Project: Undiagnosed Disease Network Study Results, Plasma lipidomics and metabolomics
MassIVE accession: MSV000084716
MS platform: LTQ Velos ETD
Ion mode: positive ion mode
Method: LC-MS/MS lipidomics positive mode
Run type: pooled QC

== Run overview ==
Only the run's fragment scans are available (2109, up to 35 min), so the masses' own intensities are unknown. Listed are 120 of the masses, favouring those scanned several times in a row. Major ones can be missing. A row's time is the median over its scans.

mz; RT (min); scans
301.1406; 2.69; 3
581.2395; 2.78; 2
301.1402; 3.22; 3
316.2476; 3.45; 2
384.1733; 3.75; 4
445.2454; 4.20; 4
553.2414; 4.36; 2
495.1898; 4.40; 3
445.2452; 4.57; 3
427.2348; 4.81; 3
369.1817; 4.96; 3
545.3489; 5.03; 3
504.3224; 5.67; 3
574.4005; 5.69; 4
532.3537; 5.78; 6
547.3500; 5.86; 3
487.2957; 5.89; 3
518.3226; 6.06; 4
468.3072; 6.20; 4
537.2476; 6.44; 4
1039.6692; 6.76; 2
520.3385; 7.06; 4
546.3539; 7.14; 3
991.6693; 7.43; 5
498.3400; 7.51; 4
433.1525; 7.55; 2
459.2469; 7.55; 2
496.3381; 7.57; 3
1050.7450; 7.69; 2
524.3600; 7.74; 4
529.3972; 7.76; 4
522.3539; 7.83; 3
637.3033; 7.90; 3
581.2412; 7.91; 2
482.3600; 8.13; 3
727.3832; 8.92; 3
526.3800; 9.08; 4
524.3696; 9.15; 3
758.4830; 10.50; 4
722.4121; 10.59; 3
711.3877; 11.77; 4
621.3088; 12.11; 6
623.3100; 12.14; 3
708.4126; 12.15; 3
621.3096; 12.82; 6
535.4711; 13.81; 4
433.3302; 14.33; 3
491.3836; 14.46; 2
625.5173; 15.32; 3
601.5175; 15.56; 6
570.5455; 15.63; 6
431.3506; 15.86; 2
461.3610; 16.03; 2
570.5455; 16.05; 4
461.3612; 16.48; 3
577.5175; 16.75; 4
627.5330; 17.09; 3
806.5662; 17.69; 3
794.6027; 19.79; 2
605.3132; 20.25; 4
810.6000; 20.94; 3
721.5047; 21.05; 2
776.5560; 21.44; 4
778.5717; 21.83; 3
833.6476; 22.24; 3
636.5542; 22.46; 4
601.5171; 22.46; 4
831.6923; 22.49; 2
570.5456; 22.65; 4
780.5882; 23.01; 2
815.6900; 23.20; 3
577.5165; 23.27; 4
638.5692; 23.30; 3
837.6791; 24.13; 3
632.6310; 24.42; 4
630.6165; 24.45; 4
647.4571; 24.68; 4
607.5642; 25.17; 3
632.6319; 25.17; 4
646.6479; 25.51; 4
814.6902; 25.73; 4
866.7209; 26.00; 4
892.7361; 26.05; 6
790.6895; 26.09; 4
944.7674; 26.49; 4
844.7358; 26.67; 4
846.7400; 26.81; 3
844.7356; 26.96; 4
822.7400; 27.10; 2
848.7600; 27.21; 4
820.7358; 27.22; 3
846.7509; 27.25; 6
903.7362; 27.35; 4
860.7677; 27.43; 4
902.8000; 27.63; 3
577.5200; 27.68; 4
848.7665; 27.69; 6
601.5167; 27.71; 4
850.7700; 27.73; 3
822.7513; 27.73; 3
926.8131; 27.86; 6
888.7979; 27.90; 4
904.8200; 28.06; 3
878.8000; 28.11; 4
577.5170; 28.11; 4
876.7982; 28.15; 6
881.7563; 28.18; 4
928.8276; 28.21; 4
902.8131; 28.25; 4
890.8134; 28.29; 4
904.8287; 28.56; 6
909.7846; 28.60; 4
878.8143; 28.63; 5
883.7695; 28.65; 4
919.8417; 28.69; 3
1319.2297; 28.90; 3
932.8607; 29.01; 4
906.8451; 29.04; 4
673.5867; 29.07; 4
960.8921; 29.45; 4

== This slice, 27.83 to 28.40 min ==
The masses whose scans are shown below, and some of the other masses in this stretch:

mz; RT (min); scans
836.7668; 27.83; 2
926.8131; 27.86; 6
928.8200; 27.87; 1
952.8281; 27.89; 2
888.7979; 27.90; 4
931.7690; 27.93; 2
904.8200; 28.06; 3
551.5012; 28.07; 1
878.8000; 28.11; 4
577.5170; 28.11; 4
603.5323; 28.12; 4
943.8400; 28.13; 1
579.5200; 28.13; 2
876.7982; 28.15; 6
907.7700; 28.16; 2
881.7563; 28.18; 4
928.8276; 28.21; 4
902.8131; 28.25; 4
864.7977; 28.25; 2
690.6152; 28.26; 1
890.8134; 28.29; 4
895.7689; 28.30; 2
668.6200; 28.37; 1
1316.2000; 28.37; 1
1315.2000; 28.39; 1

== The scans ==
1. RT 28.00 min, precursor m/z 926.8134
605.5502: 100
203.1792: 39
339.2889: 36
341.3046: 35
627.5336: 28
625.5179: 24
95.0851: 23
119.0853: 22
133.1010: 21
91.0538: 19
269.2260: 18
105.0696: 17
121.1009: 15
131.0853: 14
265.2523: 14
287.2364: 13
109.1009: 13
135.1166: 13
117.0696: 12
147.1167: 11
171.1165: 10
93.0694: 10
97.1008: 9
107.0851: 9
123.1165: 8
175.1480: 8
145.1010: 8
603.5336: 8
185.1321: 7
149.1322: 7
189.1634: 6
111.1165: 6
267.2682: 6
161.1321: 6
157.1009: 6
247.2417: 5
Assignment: Level 3: TG 56:5 | C59H104O6 | [M+NH4]+.
Fragment ions: 627.5336 C41H71O4+; 625.5179 C41H69O4+; 605.5502 C39H73O4+; 603.5336 C39H71O4+; 341.3046 C21H41O3+; 339.2889 C21H39O3+; 287.2364 C20H31O+; 269.2260 C20H29+; 267.2682 C18H35O+; 265.2523 C18H33O+; 247.2417 C18H31+; 203.1792 C15H23+; 189.1634 C14H21+; 185.1321 C14H17+; 175.1480 C13H19+; 171.1165 C13H15+; 161.1321 C12H17+; 157.1009 C12H13+; 149.1322 C11H17+; 147.1167 C11H15+; 145.1010 C11H13+; 135.1166 C10H15+; 133.1010 C10H13+; 131.0853 C10H11+; 123.1165 C9H15+; 121.1009 C9H13+; 119.0853 C9H11+; 117.0696 C9H9+; 111.1165 C8H15+; 109.1009 C8H13+; 107.0851 C8H11+; 105.0696 C8H9+; 97.1008 C7H13+; 95.0851 C7H11+; 93.0694 C7H9+; 91.0538 C7H7+

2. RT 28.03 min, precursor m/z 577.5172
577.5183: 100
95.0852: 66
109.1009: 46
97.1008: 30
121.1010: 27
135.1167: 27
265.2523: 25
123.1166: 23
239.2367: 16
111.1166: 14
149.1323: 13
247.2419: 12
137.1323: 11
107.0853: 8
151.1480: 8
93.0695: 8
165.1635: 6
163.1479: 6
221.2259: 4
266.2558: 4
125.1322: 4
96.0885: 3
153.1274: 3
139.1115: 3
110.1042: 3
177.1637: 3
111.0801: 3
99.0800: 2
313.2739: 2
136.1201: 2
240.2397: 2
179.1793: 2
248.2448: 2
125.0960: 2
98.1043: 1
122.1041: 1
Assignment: Ion formula C37H69O4+; adduct and structure open. (p = 1.00).
Fragment ions: 577.5183 C37H69O4+ (precursor); 265.2523 C18H33O+; 247.2419 C18H31+; 239.2367 C16H31O+; 221.2259 C16H29+; 165.1635 C12H21+; 163.1479 C12H19+; 153.1274 C10H17O+; 151.1480 C11H19+; 149.1323 C11H17+; 139.1115 C9H15O+; 137.1323 C10H17+; 135.1167 C10H15+; 125.1322 C9H17+; 123.1166 C9H15+; 121.1010 C9H13+; 111.1166 C8H15+; 109.1009 C8H13+; 107.0853 C8H11+; 97.1008 C7H13+; 95.0852 C7H11+; 93.0695 C7H9+

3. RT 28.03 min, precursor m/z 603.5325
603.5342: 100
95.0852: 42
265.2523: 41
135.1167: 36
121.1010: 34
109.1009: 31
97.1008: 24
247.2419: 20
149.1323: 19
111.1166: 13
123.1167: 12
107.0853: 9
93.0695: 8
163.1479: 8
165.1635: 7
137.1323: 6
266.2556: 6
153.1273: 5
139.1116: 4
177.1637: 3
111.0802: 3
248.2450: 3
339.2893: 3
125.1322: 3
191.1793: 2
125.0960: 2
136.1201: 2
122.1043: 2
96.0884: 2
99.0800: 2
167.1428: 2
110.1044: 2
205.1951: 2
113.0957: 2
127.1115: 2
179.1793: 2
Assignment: Ion formula C39H71O4+; adduct and structure open. (p = 1.00). Class: Glycerolipids.
Fragment ions: 603.5342 C39H71O4+ (precursor); 339.2893 C21H39O3+; 265.2523 C18H33O+; 247.2419 C18H31+; 205.1951 C15H25+; 191.1793 C14H23+; 177.1637 C13H21+; 167.1428 C11H19O+; 165.1635 C12H21+; 163.1479 C12H19+; 153.1273 C10H17O+; 149.1323 C11H17+; 139.1116 C9H15O+; 137.1323 C10H17+; 135.1167 C10H15+; 127.1115 C8H15O+; 125.1322 C9H17+; 125.0960 C8H13O+; 123.1167 C9H15+; 121.1010 C9H13+; 113.0957 C7H13O+; 111.1166 C8H15+; 111.0802 C7H11O+; 109.1009 C8H13+; 107.0853 C8H11+; 99.0800 C6H11O+; 97.1008 C7H13+; 95.0852 C7H11+; 93.0695 C7H9+

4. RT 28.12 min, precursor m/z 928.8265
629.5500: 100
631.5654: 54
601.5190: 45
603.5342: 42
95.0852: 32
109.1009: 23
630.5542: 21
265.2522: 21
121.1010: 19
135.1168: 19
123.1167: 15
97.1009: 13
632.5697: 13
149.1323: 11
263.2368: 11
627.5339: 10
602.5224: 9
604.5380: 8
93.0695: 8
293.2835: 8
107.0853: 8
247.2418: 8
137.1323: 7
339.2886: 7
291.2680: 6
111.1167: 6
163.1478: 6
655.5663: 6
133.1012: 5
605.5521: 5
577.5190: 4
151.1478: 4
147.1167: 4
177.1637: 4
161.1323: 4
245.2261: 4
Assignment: triacylglycerol; TG 56:4; C59H106O6; [M+NH4]+.
Fragment ions: 655.5663 C43H75O4+; 631.5654 C41H75O4+; 629.5500 C41H73O4+; 627.5339 C41H71O4+; 603.5342 C39H71O4+; 601.5190 C39H69O4+; 577.5190 C37H69O4+; 339.2886 C21H39O3+; 293.2835 C20H37O+; 291.2680 C20H35O+; 265.2522 C18H33O+; 263.2368 C18H31O+; 247.2418 C18H31+; 177.1637 C13H21+; 163.1478 C12H19+; 161.1323 C12H17+; 151.1478 C11H19+; 149.1323 C11H17+; 147.1167 C11H15+; 137.1323 C10H17+; 135.1168 C10H15+; 133.1012 C10H13+; 123.1167 C9H15+; 121.1010 C9H13+; 111.1167 C8H15+; 109.1009 C8H13+; 107.0853 C8H11+; 97.1009 C7H13+; 95.0852 C7H11+; 93.0695 C7H9+

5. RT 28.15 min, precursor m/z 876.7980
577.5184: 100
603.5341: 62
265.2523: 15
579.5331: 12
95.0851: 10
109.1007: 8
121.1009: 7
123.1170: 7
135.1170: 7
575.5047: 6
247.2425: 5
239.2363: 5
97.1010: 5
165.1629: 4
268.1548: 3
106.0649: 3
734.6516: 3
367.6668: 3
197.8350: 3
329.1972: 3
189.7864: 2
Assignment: Level 3: TG 52:2 | C55H102O6 | [M+NH4]+. Sum composition; the individual chains are not resolved.
Fragment ions: 603.5341 C39H71O4+; 579.5331 C37H71O4+; 577.5184 C37H69O4+; 575.5047 C37H67O4+; 265.2523 C18H33O+; 247.2425 C18H31+; 239.2363 C16H31O+; 135.1170 C10H15+; 123.1170 C9H15+; 121.1009 C9H13+; 109.1007 C8H13+; 97.1010 C7H13+; 95.0851 C7H11+

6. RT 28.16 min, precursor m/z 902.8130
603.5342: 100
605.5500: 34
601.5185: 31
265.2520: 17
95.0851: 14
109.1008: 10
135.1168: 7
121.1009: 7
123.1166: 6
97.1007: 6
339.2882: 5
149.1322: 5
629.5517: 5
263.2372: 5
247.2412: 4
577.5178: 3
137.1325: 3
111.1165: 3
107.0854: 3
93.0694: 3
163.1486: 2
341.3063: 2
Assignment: triacylglycerol; TG 54:3; C57H104O6; [M+NH4]+.
Fragment ions: 629.5517 C41H73O4+; 605.5500 C39H73O4+; 603.5342 C39H71O4+; 601.5185 C39H69O4+; 339.2882 C21H39O3+; 265.2520 C18H33O+; 263.2372 C18H31O+; 247.2412 C18H31+; 149.1322 C11H17+; 135.1168 C10H15+; 123.1166 C9H15+; 121.1009 C9H13+; 109.1008 C8H13+; 97.1007 C7H13+; 95.0851 C7H11+

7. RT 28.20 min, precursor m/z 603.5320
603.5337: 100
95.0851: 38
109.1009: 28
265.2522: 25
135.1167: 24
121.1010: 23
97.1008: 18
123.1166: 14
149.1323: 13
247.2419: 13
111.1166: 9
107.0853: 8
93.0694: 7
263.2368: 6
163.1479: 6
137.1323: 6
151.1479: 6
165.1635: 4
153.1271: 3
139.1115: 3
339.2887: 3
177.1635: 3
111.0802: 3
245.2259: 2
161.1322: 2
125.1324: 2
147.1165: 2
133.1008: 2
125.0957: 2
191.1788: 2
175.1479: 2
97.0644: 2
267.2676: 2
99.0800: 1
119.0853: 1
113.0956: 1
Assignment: Ion formula C39H71O4+; adduct and structure open. (p = 1.00).
Fragment ions: 603.5337 C39H71O4+ (precursor); 339.2887 C21H39O3+; 265.2522 C18H33O+; 263.2368 C18H31O+; 247.2419 C18H31+; 245.2259 C18H29+; 191.1788 C14H23+; 177.1635 C13H21+; 175.1479 C13H19+; 165.1635 C12H21+; 163.1479 C12H19+; 161.1322 C12H17+; 153.1271 C10H17O+; 151.1479 C11H19+; 149.1323 C11H17+; 147.1165 C11H15+; 139.1115 C9H15O+; 137.1323 C10H17+; 135.1167 C10H15+; 133.1008 C10H13+; 125.1324 C9H17+; 125.0957 C8H13O+; 123.1166 C9H15+; 121.1010 C9H13+; 111.1166 C8H15+; 111.0802 C7H11O+; 109.1009 C8H13+; 107.0853 C8H11+; 97.1008 C7H13+; 97.0644 C6H9O+; 95.0851 C7H11+; 93.0694 C7H9+

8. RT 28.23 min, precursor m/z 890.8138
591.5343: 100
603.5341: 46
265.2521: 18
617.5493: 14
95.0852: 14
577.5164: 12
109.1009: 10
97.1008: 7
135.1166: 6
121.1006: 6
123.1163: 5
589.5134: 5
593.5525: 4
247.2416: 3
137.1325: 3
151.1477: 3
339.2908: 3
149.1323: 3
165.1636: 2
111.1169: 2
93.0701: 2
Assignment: Lipid: TG 53:2 (C56H104O6, [M+NH4]+).
Fragment ions: 617.5493 C40H73O4+; 603.5341 C39H71O4+; 591.5343 C38H71O4+; 577.5164 C37H69O4+; 265.2521 C18H33O+; 135.1166 C10H15+; 123.1163 C9H15+; 121.1006 C9H13+; 109.1009 C8H13+; 97.1008 C7H13+; 95.0852 C7H11+

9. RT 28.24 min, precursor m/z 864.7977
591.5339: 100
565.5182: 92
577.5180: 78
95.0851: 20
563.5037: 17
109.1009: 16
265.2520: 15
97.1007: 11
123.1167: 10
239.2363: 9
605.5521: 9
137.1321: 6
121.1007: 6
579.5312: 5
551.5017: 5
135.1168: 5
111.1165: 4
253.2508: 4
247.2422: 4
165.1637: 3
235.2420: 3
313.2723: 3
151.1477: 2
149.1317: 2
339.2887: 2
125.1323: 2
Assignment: Lipid: TG 51:1 (C54H102O6, [M+NH4]+). Sum composition; the individual chains are not resolved.
Fragment ions: 591.5339 C38H71O4+; 579.5312 C37H71O4+; 577.5180 C37H69O4+; 565.5182 C36H69O4+; 563.5037 C36H67O4+; 551.5017 C35H67O4+; 265.2520 C18H33O+; 239.2363 C16H31O+; 137.1321 C10H17+; 135.1168 C10H15+; 123.1167 C9H15+; 121.1007 C9H13+; 111.1165 C8H15+; 109.1009 C8H13+; 97.1007 C7H13+; 95.0851 C7H11+

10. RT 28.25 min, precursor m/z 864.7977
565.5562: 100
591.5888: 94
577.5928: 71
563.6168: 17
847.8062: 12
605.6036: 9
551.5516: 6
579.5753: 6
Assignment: Tentative composition C54H106NO6+.
Fragment ions: 577.5928 C39H77O2+; 565.5562 C37H73O3+

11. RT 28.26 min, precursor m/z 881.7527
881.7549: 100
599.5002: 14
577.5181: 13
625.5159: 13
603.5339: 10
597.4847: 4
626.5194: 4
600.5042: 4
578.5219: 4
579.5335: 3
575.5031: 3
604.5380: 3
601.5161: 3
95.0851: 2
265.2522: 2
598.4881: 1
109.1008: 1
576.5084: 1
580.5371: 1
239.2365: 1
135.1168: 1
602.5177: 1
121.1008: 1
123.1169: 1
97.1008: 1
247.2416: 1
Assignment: Elutes with scan 5, and the two masses fit one molecule, C55H102O6, as [M+NH4]+ there and [M+Na]+ here. The ion is then C55H102NaO6+.
Fragment ions: 881.7549 C55H102NaO6+ (precursor); 625.5159 C39H70NaO4+; 603.5339 C39H71O4+; 597.4847 C37H66NaO4+; 575.5031 C37H67O4+; 265.2522 C18H33O+; 239.2365 C16H31O+; 135.1168 C10H15+; 123.1169 C9H15+; 121.1008 C9H13+; 109.1008 C8H13+; 97.1008 C7H13+; 95.0851 C7H11+

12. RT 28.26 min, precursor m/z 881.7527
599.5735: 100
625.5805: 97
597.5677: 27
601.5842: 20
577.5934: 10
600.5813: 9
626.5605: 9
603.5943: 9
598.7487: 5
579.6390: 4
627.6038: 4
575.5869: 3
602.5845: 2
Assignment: Comes out with scan 5, and together they fit one molecule, C55H102O6, as [M+NH4]+ there and [M+Na]+ here. So this ion is probably C55H102NaO6+.

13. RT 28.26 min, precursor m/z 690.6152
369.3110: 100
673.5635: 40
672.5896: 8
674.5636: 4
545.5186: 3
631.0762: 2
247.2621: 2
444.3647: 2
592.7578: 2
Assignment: Tentative composition C47H80NO2+. This scan alone may not settle the call. Some main peaks are unassigned, so the spectrum may be mixed.

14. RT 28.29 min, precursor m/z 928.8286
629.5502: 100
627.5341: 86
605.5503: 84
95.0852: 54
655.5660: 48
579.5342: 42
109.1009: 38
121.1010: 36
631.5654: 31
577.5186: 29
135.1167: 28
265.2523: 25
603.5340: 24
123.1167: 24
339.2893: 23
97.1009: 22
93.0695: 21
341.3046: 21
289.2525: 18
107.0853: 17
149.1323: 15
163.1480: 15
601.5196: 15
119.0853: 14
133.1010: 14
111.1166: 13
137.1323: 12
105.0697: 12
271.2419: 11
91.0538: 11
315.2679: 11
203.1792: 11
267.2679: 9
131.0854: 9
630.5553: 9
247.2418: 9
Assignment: Lipid: TG 56:4 (C59H106O6, [M+NH4]+).
Fragment ions: 655.5660 C43H75O4+; 631.5654 C41H75O4+; 629.5502 C41H73O4+; 627.5341 C41H71O4+; 605.5503 C39H73O4+; 603.5340 C39H71O4+; 601.5196 C39H69O4+; 579.5342 C37H71O4+; 577.5186 C37H69O4+; 341.3046 C21H41O3+; 339.2893 C21H39O3+; 315.2679 C22H35O+; 289.2525 C20H33O+; 271.2419 C20H31+; 267.2679 C18H35O+; 265.2523 C18H33O+; 247.2418 C18H31+; 203.1792 C15H23+; 163.1480 C12H19+; 149.1323 C11H17+; 137.1323 C10H17+; 135.1167 C10H15+; 133.1010 C10H13+; 131.0854 C10H11+; 123.1167 C9H15+; 121.1010 C9H13+; 119.0853 C9H11+; 111.1166 C8H15+; 109.1009 C8H13+; 107.0853 C8H11+; 105.0697 C8H9+; 97.1009 C7H13+; 95.0852 C7H11+; 93.0695 C7H9+; 91.0538 C7H7+

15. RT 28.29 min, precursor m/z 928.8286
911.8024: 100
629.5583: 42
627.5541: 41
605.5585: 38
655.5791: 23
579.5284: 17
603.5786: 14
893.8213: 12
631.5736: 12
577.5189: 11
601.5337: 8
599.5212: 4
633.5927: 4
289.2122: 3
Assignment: Ion formula C59H110NO6+; adduct and structure open. (p = 0.92).
Fragment ions: 911.8024 C59H107O6+ (loss of NH3); 893.8213 C59H107NO4+•; 627.5541 C38H75O6+; 577.5189 C37H69O4+

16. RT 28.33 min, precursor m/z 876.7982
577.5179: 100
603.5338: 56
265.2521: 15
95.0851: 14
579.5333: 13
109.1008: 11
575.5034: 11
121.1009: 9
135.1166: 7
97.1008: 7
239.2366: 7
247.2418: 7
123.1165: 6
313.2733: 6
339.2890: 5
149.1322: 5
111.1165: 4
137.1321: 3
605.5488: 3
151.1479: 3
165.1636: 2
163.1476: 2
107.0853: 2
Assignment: [M+NH4]+ of TG 52:2, C55H102O6 (rule-based lipid annotation).
Fragment ions: 603.5338 C39H71O4+; 579.5333 C37H71O4+; 577.5179 C37H69O4+; 575.5034 C37H67O4+; 339.2890 C21H39O3+; 313.2733 C19H37O3+; 265.2521 C18H33O+; 247.2418 C18H31+; 239.2366 C16H31O+; 149.1322 C11H17+; 135.1166 C10H15+; 123.1165 C9H15+; 121.1009 C9H13+; 109.1008 C8H13+; 97.1008 C7H13+; 95.0851 C7H11+

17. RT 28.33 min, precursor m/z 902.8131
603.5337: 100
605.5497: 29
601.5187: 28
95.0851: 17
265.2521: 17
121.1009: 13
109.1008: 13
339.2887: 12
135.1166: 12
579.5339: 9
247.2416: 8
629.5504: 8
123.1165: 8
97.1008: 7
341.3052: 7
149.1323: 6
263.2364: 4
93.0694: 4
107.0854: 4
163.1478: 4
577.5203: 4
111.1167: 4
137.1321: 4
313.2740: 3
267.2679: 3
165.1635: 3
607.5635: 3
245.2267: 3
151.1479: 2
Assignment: Lipid: TG 54:3 (C57H104O6, [M+NH4]+). Only the total of carbons and double bonds is known.
Fragment ions: 629.5504 C41H73O4+; 605.5497 C39H73O4+; 603.5337 C39H71O4+; 601.5187 C39H69O4+; 579.5339 C37H71O4+; 577.5203 C37H69O4+; 341.3052 C21H41O3+; 339.2887 C21H39O3+; 265.2521 C18H33O+; 263.2364 C18H31O+; 247.2416 C18H31+; 163.1478 C12H19+; 149.1323 C11H17+; 135.1166 C10H15+; 123.1165 C9H15+; 121.1009 C9H13+; 111.1167 C8H15+; 109.1008 C8H13+; 107.0854 C8H11+; 97.1008 C7H13+; 95.0851 C7H11+; 93.0694 C7H9+

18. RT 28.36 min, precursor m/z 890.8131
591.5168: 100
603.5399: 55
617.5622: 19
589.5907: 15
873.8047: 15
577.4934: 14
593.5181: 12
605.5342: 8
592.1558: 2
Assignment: Ion formula C56H108NO6+; adduct and structure open.

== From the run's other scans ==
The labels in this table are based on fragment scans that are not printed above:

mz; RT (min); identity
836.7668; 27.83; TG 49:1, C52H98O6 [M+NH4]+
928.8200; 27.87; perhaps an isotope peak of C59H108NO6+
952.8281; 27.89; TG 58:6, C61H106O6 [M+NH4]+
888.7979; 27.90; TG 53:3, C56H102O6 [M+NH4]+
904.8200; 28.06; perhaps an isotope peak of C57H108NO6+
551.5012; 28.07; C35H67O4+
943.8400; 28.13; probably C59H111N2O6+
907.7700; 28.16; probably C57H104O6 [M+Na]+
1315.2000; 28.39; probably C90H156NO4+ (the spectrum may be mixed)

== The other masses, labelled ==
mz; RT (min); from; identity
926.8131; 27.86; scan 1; TG 56:5, C59H104O6 [M+NH4]+
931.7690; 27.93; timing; probably [M+Na]+ of the molecule that gives 926.8131 (TG 56:5)
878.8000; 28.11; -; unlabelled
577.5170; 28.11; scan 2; C37H69O4+
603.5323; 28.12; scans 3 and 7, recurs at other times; C39H71O4+ (perhaps background, or a peak's tail)
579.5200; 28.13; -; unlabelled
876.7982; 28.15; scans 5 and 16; TG 52:2, C55H102O6 [M+NH4]+
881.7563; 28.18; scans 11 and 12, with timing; probably [M+Na]+ of the molecule that gives 876.7982 (TG 52:2)
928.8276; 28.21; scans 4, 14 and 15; TG 56:4, C59H106O6 [M+NH4]+
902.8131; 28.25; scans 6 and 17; TG 54:3, C57H104O6 [M+NH4]+
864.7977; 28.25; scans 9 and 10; TG 51:1, C54H102O6 [M+NH4]+
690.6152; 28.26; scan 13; tentatively C47H80NO2+ (the spectrum may be mixed)
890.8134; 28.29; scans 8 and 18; TG 53:2, C56H104O6 [M+NH4]+
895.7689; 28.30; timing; probably [M+Na]+ of the molecule that gives 890.8134 (TG 53:2)
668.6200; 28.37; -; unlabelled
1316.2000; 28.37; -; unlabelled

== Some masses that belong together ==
- At 27.86 min, 2 masses probably come from one molecule, TG 56:5 (C59H104O6): 926.8131 [M+NH4]+ and 931.7690 [M+Na]+.
- At 28.15 min, 2 masses probably come from one molecule, TG 52:2 (C55H102O6): 876.7982 [M+NH4]+ and 881.7563 [M+Na]+.
- At 28.29 min, 2 masses probably come from one molecule, TG 53:2 (C56H104O6): 890.8134 [M+NH4]+ and 895.7689 [M+Na]+.